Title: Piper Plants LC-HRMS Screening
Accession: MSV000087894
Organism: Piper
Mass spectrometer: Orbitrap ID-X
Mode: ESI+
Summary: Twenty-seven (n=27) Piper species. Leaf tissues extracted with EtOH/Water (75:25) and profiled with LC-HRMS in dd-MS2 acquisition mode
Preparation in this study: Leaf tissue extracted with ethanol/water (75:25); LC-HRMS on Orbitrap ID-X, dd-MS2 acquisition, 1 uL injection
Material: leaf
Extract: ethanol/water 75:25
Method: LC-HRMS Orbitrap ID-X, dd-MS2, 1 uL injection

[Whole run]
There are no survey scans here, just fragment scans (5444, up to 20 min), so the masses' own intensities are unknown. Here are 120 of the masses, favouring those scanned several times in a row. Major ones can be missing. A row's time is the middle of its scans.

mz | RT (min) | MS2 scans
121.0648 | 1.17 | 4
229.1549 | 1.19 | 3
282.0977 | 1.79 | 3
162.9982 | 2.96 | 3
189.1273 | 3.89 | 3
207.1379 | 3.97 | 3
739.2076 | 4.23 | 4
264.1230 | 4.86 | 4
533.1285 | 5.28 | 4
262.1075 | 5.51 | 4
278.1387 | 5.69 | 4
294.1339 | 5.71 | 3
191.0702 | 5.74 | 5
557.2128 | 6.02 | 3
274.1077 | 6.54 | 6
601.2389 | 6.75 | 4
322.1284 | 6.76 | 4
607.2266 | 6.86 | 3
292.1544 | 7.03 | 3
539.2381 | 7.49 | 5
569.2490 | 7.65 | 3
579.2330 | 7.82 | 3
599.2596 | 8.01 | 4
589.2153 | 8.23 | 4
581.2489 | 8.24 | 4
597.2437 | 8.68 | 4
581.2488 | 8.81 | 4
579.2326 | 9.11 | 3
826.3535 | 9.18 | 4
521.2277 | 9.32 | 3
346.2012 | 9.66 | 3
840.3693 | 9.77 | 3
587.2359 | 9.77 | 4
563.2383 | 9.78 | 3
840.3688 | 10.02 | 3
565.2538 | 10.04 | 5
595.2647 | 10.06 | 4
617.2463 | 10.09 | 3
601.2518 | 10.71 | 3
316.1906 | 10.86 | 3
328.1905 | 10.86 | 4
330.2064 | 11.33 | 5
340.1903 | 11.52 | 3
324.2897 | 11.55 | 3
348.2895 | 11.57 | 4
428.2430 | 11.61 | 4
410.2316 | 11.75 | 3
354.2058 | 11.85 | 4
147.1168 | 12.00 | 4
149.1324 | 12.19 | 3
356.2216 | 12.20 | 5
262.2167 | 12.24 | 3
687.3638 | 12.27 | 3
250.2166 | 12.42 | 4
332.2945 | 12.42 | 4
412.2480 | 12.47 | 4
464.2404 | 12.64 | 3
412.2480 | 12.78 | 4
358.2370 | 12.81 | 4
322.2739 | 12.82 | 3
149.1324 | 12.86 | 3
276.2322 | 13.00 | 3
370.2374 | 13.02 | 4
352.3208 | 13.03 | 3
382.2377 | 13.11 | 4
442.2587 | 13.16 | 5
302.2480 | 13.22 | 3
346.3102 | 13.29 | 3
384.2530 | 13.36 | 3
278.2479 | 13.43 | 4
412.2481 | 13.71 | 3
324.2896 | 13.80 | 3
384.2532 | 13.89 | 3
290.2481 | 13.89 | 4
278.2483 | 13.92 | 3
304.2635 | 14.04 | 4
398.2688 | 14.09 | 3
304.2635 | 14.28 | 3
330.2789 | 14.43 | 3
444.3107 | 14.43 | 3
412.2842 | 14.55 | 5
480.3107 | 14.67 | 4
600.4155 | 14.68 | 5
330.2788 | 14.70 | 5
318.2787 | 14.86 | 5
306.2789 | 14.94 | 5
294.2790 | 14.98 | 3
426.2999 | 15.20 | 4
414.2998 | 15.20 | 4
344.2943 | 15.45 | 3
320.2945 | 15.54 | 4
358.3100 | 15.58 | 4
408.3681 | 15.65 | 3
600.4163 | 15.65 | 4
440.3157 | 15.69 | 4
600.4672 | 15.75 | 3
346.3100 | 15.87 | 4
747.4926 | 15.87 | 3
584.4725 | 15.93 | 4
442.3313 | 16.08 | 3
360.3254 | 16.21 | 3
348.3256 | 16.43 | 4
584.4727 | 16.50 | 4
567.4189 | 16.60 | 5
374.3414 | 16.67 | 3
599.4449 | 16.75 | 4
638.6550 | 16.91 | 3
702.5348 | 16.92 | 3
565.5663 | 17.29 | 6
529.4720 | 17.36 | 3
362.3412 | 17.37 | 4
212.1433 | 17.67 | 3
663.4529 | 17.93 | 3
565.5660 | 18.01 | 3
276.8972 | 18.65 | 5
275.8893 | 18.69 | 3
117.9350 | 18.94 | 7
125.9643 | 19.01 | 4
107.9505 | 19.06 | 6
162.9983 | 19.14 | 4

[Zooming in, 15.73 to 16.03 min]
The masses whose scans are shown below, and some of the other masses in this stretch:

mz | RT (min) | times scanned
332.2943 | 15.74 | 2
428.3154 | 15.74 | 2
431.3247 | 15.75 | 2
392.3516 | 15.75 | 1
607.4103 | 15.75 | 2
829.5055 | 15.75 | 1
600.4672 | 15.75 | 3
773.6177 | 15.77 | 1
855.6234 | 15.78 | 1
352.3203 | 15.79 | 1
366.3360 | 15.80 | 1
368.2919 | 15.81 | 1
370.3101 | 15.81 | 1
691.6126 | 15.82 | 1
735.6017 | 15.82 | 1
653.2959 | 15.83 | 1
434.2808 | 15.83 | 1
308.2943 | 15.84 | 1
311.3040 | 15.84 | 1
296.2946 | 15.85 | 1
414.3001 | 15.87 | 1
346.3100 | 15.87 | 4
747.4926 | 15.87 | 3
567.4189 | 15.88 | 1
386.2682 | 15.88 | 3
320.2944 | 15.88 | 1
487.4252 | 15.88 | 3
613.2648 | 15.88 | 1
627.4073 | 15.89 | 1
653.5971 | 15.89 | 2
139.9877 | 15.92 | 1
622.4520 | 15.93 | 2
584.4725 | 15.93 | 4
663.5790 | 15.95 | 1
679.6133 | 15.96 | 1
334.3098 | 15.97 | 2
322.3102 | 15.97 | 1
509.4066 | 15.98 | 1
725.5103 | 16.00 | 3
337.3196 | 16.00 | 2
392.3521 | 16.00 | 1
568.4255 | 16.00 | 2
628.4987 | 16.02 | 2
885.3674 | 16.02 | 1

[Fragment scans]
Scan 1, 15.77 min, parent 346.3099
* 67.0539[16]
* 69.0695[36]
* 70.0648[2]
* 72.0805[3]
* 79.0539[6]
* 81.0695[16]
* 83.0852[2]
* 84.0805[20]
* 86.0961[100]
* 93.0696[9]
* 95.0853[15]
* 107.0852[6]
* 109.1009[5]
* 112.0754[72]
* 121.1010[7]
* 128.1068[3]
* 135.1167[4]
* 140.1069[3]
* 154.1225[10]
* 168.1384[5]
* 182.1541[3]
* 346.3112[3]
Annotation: Ion formula C23H40NO+; adduct and structure open. Class: Piperidines.
Peak assignments: 67.0539 C5H7+ | 69.0695 C5H9+ | 79.0539 C6H7+ | 81.0695 C6H9+ | 84.0805 C5H10N+ | 86.0961 C5H12N+ | 93.0696 C7H9+ | 95.0853 C7H11+ | 107.0852 C8H11+ | 109.1009 C8H13+ | 112.0754 C6H10NO+ | 121.1010 C9H13+ | 135.1167 C10H15+ | 154.1225 C9H16NO+ | 168.1384 C10H18NO+ | 346.3112 C23H40NO+ precursor

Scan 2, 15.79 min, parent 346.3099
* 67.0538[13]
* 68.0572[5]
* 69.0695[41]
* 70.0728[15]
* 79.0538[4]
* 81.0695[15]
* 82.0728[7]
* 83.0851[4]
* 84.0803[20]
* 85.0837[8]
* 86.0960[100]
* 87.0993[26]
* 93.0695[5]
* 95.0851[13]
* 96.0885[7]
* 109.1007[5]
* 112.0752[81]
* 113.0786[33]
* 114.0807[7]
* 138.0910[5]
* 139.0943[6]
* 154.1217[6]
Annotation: Likely formula C23H39NO ([M+H]+, ion C23H40NO+). Class: Piperidines.
Peak assignments: 67.0538 C5H7+ | 69.0695 C5H9+ | 81.0695 C6H9+ | 83.0851 C6H11+ | 84.0803 C5H10N+ | 86.0960 C5H12N+ | 93.0695 C7H9+ | 95.0851 C7H11+ | 109.1007 C8H13+ | 112.0752 C6H10NO+ | 138.0910 C8H12NO+ | 154.1217 C9H16NO+

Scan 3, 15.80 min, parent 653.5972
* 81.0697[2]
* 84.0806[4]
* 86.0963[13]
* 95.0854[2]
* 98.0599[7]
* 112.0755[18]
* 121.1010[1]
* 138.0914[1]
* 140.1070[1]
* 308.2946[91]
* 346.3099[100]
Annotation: Tentative formulas, best first: C43H77N2O2+ 0.86. Under C43H77N2O2+: assigned product ions: 346.3099 C23H40NO+, 308.2946 C20H38NO+, 112.0755 C6H10NO+, 98.0599 C5H8NO+, 86.0963 C5H12N+. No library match.

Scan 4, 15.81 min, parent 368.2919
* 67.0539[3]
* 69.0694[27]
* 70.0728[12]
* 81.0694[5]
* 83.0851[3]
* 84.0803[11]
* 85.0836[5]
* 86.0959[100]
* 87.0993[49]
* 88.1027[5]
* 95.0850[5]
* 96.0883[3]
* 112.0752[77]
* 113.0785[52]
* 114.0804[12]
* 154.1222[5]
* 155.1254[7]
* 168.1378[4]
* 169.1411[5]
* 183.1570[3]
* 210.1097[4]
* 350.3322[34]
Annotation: Elutes with scan 2, and together they fit one molecule, C23H39NO, as [M+H]+ there and [M+Na]+ here. Tentatively the lipid FA 18:3 amide of piperidine (C23H39NO, [M+Na]+). Another ion of the same compound would help confirm this.
Peak assignments: 69.0694 C5H9+ | 81.0694 C6H9+ | 84.0803 C5H10N+ | 86.0959 C5H12N+ | 95.0850 C7H11+ | 112.0752 C6H10NO+ | 154.1222 C9H16NO+ | 168.1378 C10H18NO+

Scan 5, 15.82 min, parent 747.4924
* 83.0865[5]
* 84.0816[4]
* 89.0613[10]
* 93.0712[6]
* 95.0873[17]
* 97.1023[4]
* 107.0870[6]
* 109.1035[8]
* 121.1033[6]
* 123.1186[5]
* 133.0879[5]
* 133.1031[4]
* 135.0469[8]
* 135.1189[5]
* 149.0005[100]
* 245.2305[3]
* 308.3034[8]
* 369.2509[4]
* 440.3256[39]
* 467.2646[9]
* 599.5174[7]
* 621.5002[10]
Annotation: Ion formula C41H73NaO8P+; adduct and structure open. Another ion of the same compound would help confirm this.
Peak assignments: 369.2509 C19H39NaO3P+ | 621.5002 C38H70O4P+

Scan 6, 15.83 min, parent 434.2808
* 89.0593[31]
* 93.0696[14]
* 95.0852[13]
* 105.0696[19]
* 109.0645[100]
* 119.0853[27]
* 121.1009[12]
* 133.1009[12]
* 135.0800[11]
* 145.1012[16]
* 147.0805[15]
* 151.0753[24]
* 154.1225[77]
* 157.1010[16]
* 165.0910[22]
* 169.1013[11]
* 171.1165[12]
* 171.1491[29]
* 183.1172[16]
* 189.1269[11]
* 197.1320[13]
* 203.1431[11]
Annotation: Small ions: 171.1491 C9H19N2O+, 171.1165 C13H15+, 169.1013 C13H13+, 165.0910 C10H13O2+, 157.1010 C12H13+, 154.1225 C9H16NO+, 151.0753 C9H11O2+, 145.1012 C11H13+, 135.0800 C9H11O+, 133.1009 C10H13+, 121.1009 C9H13+, 119.0853 C9H11+, 109.0645 C7H9O+, 105.0696 C8H9+, 95.0852 C7H11+, 93.0696 C7H9+, 89.0593 C4H9O2+. Often a marker: 89.0593 (polyethylene glycol unit); isomers are possible. Tentative formulas, best first: C27H36N3O2+ 0.25. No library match.

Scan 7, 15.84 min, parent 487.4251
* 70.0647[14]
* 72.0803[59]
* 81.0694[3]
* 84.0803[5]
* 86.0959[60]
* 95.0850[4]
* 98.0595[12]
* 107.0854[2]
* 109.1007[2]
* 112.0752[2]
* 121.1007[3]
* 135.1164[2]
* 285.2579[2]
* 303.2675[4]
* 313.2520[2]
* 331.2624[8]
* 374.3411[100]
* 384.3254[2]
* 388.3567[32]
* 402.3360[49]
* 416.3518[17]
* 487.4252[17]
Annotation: Likely formula C31H54N2O2 ([M+H]+, ion C31H55N2O2+). Class: Piperidines.
Chance of each structure for C31H54N2O2 [M+H]+: O=C(C=CCCCCCCCCCCCCCCCCC=CC(=O)N1CCCC1)N1CCCCC1 (in silico) 0.15 | not listed 0.85
Peak assignments: 70.0647 C4H8N+ | 72.0803 C4H10N+ | 84.0803 C5H10N+ | 86.0959 C5H12N+ | 98.0595 C5H8NO+ | 331.2624 C22H35O2+ | 374.3411 C25H44NO+ | 388.3567 C26H46NO+ (C5H9NO lost) | 402.3360 C26H44NO2+ (C5H11N lost) | 416.3518 C27H46NO2+ (C4H9N lost) | 487.4252 C31H55N2O2+ precursor

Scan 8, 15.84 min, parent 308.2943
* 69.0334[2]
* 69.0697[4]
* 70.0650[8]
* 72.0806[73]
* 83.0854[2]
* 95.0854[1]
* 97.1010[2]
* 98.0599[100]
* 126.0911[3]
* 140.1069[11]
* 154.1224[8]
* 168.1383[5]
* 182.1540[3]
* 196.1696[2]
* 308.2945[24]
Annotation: Ion formula C20H38NO+; adduct and structure open. Class: Pyrrolidines.
Peak assignments: 70.0650 C4H8N+ | 72.0806 C4H10N+ | 98.0599 C5H8NO+ | 140.1069 C8H14NO+ | 154.1224 C9H16NO+ | 168.1383 C10H18NO+ | 308.2945 C20H38NO+ precursor

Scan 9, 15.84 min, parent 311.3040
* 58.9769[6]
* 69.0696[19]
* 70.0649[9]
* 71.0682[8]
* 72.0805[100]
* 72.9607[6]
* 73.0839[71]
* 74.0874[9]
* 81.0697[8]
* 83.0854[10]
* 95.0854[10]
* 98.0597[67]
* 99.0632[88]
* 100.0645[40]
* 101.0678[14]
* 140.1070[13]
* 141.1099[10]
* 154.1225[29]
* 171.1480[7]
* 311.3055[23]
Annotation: Small ions: 154.1225 C9H16NO+, 140.1070 C8H14NO+, 98.0597 C5H8NO+, 95.0854 C7H11+, 83.0854 C6H11+, 81.0697 C6H9+, 72.0805 C4H10N+, 70.0649 C4H8N+, 69.0696 C5H9+. No formula scored well. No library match.

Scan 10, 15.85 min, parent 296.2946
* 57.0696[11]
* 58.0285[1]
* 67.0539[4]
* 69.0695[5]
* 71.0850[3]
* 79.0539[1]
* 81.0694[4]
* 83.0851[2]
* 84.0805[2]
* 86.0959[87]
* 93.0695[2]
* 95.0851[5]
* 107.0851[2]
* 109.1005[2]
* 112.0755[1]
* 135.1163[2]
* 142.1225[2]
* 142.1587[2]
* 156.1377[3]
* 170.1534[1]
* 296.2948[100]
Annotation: Likely formula C19H37NO ([M+H]+, ion C19H38NO+).
Peak assignments: 57.0696 C4H9+ | 67.0539 C5H7+ | 69.0695 C5H9+ | 81.0694 C6H9+ | 86.0959 C5H12N+ | 95.0851 C7H11+ | 296.2948 C19H38NO+ precursor

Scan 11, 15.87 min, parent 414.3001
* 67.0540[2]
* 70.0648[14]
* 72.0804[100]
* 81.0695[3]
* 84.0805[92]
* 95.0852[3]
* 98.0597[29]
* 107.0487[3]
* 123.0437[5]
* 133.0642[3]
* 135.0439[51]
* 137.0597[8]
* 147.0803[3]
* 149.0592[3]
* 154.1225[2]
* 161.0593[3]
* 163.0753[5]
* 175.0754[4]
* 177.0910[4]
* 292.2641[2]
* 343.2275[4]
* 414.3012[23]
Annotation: Ion formula C26H40NO3+; adduct and structure open. Class: Benzodioxoles.
Peak assignments: 70.0648 C4H8N+ | 72.0804 C4H10N+ | 84.0805 C5H10N+ | 98.0597 C5H8NO+ | 123.0437 C7H7O2+ | 135.0439 C8H7O2+ | 137.0597 C8H9O2+ | 163.0753 C10H11O2+ | 177.0910 C11H13O2+ | 414.3012 C26H40NO3+ precursor

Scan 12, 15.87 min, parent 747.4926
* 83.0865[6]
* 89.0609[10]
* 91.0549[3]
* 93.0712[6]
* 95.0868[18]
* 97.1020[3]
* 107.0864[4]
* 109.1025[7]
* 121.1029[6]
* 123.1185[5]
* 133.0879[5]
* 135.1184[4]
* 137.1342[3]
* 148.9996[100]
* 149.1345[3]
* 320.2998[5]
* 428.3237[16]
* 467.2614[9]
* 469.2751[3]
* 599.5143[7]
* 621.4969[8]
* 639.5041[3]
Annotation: Ion formula C41H73NaO8P+; adduct and structure open. Another ion of the same compound would help confirm this.
Peak assignments: 428.3237 C26H45NaO3+•

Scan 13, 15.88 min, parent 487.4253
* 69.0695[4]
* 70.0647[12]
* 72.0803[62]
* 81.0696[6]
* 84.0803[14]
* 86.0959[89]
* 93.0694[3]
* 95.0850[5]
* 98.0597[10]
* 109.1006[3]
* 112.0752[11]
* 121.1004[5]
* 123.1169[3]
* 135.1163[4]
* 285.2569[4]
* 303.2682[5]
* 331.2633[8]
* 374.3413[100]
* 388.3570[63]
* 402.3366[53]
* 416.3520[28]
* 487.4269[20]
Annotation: Likely formula C31H54N2O2 ([M+H]+, ion C31H55N2O2+). Class: Piperidines.
Chance of each structure for C31H54N2O2 [M+H]+: O=C(C=CCCCCCCCCCCCCCCCCC=CC(=O)N1CCCC1)N1CCCCC1 (in silico) 0.15 | not listed 0.85
Peak assignments: 70.0647 C4H8N+ | 72.0803 C4H10N+ | 81.0696 C6H9+ | 84.0803 C5H10N+ | 86.0959 C5H12N+ | 95.0850 C7H11+ | 98.0597 C5H8NO+ | 112.0752 C6H10NO+ | 121.1004 C9H13+ | 285.2569 C21H33+ | 303.2682 C21H35O+ | 331.2633 C22H35O2+ | 374.3413 C25H44NO+ | 388.3570 C26H46NO+ (C5H9NO lost) | 402.3366 C26H44NO2+ (C5H11N lost) | 416.3520 C27H46NO2+ (C4H9N lost) | 487.4269 C31H55N2O2+ precursor

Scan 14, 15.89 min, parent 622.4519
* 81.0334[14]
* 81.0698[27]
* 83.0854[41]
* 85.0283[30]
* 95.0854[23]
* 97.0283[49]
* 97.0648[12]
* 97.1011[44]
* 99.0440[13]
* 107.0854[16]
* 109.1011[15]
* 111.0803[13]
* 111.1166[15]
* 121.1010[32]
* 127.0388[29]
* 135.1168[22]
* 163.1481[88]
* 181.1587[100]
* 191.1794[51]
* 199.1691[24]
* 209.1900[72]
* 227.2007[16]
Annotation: Likely formula C32H60O10 ([M+NH4]+, ion C32H64NO10+).
Peak assignments: 81.0334 C5H5O+ | 81.0698 C6H9+ | 83.0854 C6H11+ | 85.0283 C4H5O2+ | 95.0854 C7H11+ | 97.0283 C5H5O2+ | 97.0648 C6H9O+ | 97.1011 C7H13+ | 99.0440 C5H7O2+ | 107.0854 C8H11+ | 109.1011 C8H13+ | 111.0803 C7H11O+ | 111.1166 C8H15+ | 121.1010 C9H13+ | 127.0388 C6H7O3+ | 135.1168 C10H15+ | 163.1481 C12H19+ | 181.1587 C12H21O+ | 191.1794 C14H23+ | 199.1691 C12H23O2+ | 209.1900 C14H25O+ | 227.2007 C14H27O2+

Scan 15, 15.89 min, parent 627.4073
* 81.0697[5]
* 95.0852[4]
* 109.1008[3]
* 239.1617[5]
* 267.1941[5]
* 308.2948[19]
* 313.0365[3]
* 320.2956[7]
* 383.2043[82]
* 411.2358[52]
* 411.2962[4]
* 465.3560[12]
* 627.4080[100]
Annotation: Comes out with scan 14, and together they fit one molecule, C32H60O10, as [M+NH4]+ there and [M+Na]+ here. So this ion is probably C32H60NaO10+.
Peak assignments: 81.0697 C6H9+ | 95.0852 C7H11+ | 239.1617 C12H24NaO3+ | 267.1941 C16H27O3+ | 383.2043 C18H32NaO7+ | 411.2358 C20H36NaO7+ | 465.3560 C28H49O5+ | 627.4080 C32H60NaO10+ precursor

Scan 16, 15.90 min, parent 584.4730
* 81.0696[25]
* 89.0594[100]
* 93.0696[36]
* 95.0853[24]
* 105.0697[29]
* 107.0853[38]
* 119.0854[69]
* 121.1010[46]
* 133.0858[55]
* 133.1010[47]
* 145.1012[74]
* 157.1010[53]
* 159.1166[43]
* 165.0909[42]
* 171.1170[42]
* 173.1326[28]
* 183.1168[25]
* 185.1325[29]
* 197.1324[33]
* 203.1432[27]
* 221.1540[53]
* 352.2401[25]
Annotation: Likely formula C30H62O9 ([M+NH4]+, ion C30H66NO9+). A better scan would help confirm this.
Chance of each structure for C30H62O9 [M+NH4]+: CCCCCCCCCCCCCCOCCOCCOCCOCCOCCOCCOCCOCCO 0.41 | CCCCCCCCCCCCOCC(C)OCC(C)OCCOCCOCCOCCOCCOCCO 0.04 | not listed 0.55
Peak assignments: 81.0696 C6H9+ | 89.0594 C4H9O2+ | 93.0696 C7H9+ | 95.0853 C7H11+ | 105.0697 C8H9+ | 107.0853 C8H11+ | 119.0854 C9H11+ | 121.1010 C9H13+ | 133.0858 C6H13O3+ | 133.1010 C10H13+ | 145.1012 C11H13+ | 157.1010 C12H13+ | 159.1166 C12H15+ | 165.0909 C10H13O2+ | 171.1170 C13H15+ | 173.1326 C13H17+ | 183.1168 C14H15+ | 185.1325 C14H17+ | 197.1324 C15H17+ | 203.1432 C14H19O+ | 221.1540 C14H21O2+

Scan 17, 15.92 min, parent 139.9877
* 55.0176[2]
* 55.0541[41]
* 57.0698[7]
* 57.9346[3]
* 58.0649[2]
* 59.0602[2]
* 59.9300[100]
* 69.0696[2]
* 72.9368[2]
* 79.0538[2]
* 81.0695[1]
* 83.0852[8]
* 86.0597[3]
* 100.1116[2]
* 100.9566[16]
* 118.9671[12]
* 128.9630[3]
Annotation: Likely inorganic or metal-containing ion. A better scan would help confirm this.

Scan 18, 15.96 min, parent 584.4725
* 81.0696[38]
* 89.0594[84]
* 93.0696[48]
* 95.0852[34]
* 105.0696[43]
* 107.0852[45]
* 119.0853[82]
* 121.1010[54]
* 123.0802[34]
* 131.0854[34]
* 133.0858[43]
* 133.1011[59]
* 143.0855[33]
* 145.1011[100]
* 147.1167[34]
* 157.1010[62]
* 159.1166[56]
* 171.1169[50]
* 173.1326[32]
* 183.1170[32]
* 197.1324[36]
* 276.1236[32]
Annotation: Likely formula C30H62O9 ([M+NH4]+, ion C30H66NO9+). A better scan would help confirm this.
Chance of each structure for C30H62O9 [M+NH4]+: CCCCCCCCCCCCCCOCCOCCOCCOCCOCCOCCOCCOCCO 0.46 | CCCCCCCCCCCCOCC(C)OCC(C)OCCOCCOCCOCCOCCOCCO 0.05 | not listed 0.49
Peak assignments: 81.0696 C6H9+ | 89.0594 C4H9O2+ | 93.0696 C7H9+ | 95.0852 C7H11+ | 105.0696 C8H9+ | 107.0852 C8H11+ | 119.0853 C9H11+ | 121.1010 C9H13+ | 123.0802 C8H11O+ | 131.0854 C10H11+ | 133.0858 C6H13O3+ | 133.1011 C10H13+ | 143.0855 C11H11+ | 145.1011 C11H13+ | 147.1167 C11H15+ | 157.1010 C12H13+ | 159.1166 C12H15+ | 171.1169 C13H15+ | 173.1326 C13H17+ | 183.1170 C14H15+ | 197.1324 C15H17+

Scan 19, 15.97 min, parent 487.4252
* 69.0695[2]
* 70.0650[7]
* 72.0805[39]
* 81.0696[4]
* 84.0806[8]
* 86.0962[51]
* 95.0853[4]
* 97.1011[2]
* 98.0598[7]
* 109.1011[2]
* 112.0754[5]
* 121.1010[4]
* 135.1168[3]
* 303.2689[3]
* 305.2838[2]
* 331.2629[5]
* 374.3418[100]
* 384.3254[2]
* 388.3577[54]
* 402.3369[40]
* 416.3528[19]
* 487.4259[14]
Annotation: Likely formula C31H54N2O2 ([M+H]+, ion C31H55N2O2+). Class: Piperidines.
Chance of each structure for C31H54N2O2 [M+H]+: O=C(C=CCCCCCCCCCCCCCCCCC=CC(=O)N1CCCC1)N1CCCCC1 (in silico) 0.15 | not listed 0.85
Peak assignments: 70.0650 C4H8N+ | 72.0805 C4H10N+ | 84.0806 C5H10N+ | 86.0962 C5H12N+ | 95.0853 C7H11+ | 98.0598 C5H8NO+ | 112.0754 C6H10NO+ | 331.2629 C22H35O2+ | 374.3418 C25H44NO+ | 388.3577 C26H46NO+ (C5H9NO lost) | 402.3369 C26H44NO2+ (C5H11N lost) | 416.3528 C27H46NO2+ (C4H9N lost) | 487.4259 C31H55N2O2+ precursor

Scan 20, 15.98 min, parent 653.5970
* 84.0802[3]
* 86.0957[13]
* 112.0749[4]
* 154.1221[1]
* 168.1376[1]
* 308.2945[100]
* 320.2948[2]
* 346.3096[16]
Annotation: Tentative formulas, best first: C43H77N2O2+ 0.77. If right, neutral C43H76N2O2, [M+H]+. Under C43H77N2O2+: assigned ions: 346.3096 C23H40NO+, 308.2945 C20H38NO+, 112.0749 C6H10NO+, 86.0957 C5H12N+. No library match.

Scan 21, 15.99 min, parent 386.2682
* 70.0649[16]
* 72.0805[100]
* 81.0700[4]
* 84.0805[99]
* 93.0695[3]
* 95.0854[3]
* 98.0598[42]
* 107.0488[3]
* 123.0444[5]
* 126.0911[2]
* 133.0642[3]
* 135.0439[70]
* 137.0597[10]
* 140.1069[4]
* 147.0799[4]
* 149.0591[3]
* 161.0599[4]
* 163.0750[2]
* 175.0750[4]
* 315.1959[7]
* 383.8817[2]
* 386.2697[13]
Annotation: Tentatively O=C(CCCCCCCCCCC=Cc1ccc2c(c1)OCO2)N1CCCC1 or a related isomer (C24H35NO3, [M+H]+). Class: Benzodioxoles.
Chance of each structure for C24H35NO3 [M+H]+: O=C(CCCCCCCCCCC=Cc1ccc2c(c1)OCO2)N1CCCC1 0.32 | not listed 0.68
Peak assignments: 70.0649 C4H8N+ | 72.0805 C4H10N+ | 84.0805 C5H10N+ | 98.0598 C5H8NO+ | 123.0444 C7H7O2+ | 135.0439 C8H7O2+ | 137.0597 C8H9O2+ | 140.1069 C8H14NO+ | 147.0799 C10H11O+ | 161.0599 C10H9O2+ | 315.1959 C20H27O3+ (C4H9N lost) | 386.2697 C24H36NO3+ precursor

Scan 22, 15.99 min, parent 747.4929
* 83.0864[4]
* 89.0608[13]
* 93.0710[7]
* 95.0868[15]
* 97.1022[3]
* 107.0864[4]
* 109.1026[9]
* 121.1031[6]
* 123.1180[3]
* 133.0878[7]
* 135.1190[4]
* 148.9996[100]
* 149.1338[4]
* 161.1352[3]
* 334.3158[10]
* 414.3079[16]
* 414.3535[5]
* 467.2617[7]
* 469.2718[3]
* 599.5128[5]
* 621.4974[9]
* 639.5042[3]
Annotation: Ion formula C41H73NaO8P+; adduct and structure open. Another ion of the same compound would help confirm this.

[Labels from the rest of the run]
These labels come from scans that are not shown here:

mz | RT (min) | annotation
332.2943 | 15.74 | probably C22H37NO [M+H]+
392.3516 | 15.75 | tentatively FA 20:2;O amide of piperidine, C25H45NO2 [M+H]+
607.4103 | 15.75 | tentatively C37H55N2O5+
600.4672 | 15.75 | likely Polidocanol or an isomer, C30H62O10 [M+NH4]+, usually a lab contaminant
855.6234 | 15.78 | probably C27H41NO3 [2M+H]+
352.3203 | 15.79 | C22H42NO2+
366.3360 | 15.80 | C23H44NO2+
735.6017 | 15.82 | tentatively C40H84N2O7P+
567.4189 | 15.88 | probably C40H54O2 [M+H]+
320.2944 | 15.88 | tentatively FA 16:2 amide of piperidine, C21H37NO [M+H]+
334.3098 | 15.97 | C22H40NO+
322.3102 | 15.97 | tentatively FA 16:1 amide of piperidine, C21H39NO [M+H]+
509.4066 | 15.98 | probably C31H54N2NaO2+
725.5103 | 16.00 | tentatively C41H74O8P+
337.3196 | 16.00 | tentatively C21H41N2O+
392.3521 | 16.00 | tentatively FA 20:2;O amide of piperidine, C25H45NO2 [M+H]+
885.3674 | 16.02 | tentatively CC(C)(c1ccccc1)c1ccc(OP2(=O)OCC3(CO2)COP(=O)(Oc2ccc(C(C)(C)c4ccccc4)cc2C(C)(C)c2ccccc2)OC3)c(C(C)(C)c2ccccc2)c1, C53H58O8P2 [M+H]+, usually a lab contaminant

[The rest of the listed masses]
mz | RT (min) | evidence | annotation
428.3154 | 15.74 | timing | probably [M+H]+ of the molecule that gives 855.6234 (C27H41NO3)
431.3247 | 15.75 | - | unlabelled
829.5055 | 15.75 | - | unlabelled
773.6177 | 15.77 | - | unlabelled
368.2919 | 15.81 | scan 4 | tentatively FA 18:3 amide of piperidine, C23H39NO [M+Na]+
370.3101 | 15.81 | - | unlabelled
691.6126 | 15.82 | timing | probably [2M+H]+ of the molecule that gives 368.2919 (tentatively FA 18:3 amide of piperidine)
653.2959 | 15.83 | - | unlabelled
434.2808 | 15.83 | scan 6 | unlabelled
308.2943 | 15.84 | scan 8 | C20H38NO+
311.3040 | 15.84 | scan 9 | unlabelled
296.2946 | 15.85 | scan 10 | probably C19H37NO [M+H]+
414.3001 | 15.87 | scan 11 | C26H40NO3+
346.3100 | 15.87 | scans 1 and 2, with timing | probably [M+H]+ of the molecule that gives 368.2919 (tentatively FA 18:3 amide of piperidine)
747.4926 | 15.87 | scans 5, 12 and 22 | probably C41H73NaO8P+
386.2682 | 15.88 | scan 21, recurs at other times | tentatively O=C(CCCCCCCCCCC=Cc1ccc2c(c1)OCO2)N1CCCC1 or an isomer, C24H35NO3 [M+H]+ (perhaps background, or a peak's tail)
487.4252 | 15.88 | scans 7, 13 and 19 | probably C31H54N2O2 [M+H]+
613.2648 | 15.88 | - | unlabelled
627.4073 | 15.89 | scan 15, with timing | probably [M+Na]+ of the molecule that gives 622.4520 (C32H60O10)
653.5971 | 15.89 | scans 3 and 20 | unlabelled
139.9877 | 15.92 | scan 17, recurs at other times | probably an inorganic or metal-containing ion (perhaps background, or a peak's tail)
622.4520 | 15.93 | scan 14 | probably C32H60O10 [M+NH4]+
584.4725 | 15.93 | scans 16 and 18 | probably C30H62O9 [M+NH4]+
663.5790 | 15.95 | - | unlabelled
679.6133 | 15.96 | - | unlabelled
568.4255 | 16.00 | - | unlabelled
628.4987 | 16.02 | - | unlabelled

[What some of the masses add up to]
- At 15.78 min, 2 masses probably come from one molecule, C27H41NO3: 855.6234 [2M+H]+ and 428.3154 [M+H]+.
- At 15.81 min, 3 masses probably come from one molecule, tentatively FA 18:3 amide of piperidine (C23H39NO): 368.2919 [M+Na]+, 346.3100 [M+H]+ and 691.6126 [2M+H]+.
- At 15.93 min, 2 masses probably come from one molecule, C32H60O10: 622.4520 [M+NH4]+ and 627.4073 [M+Na]+.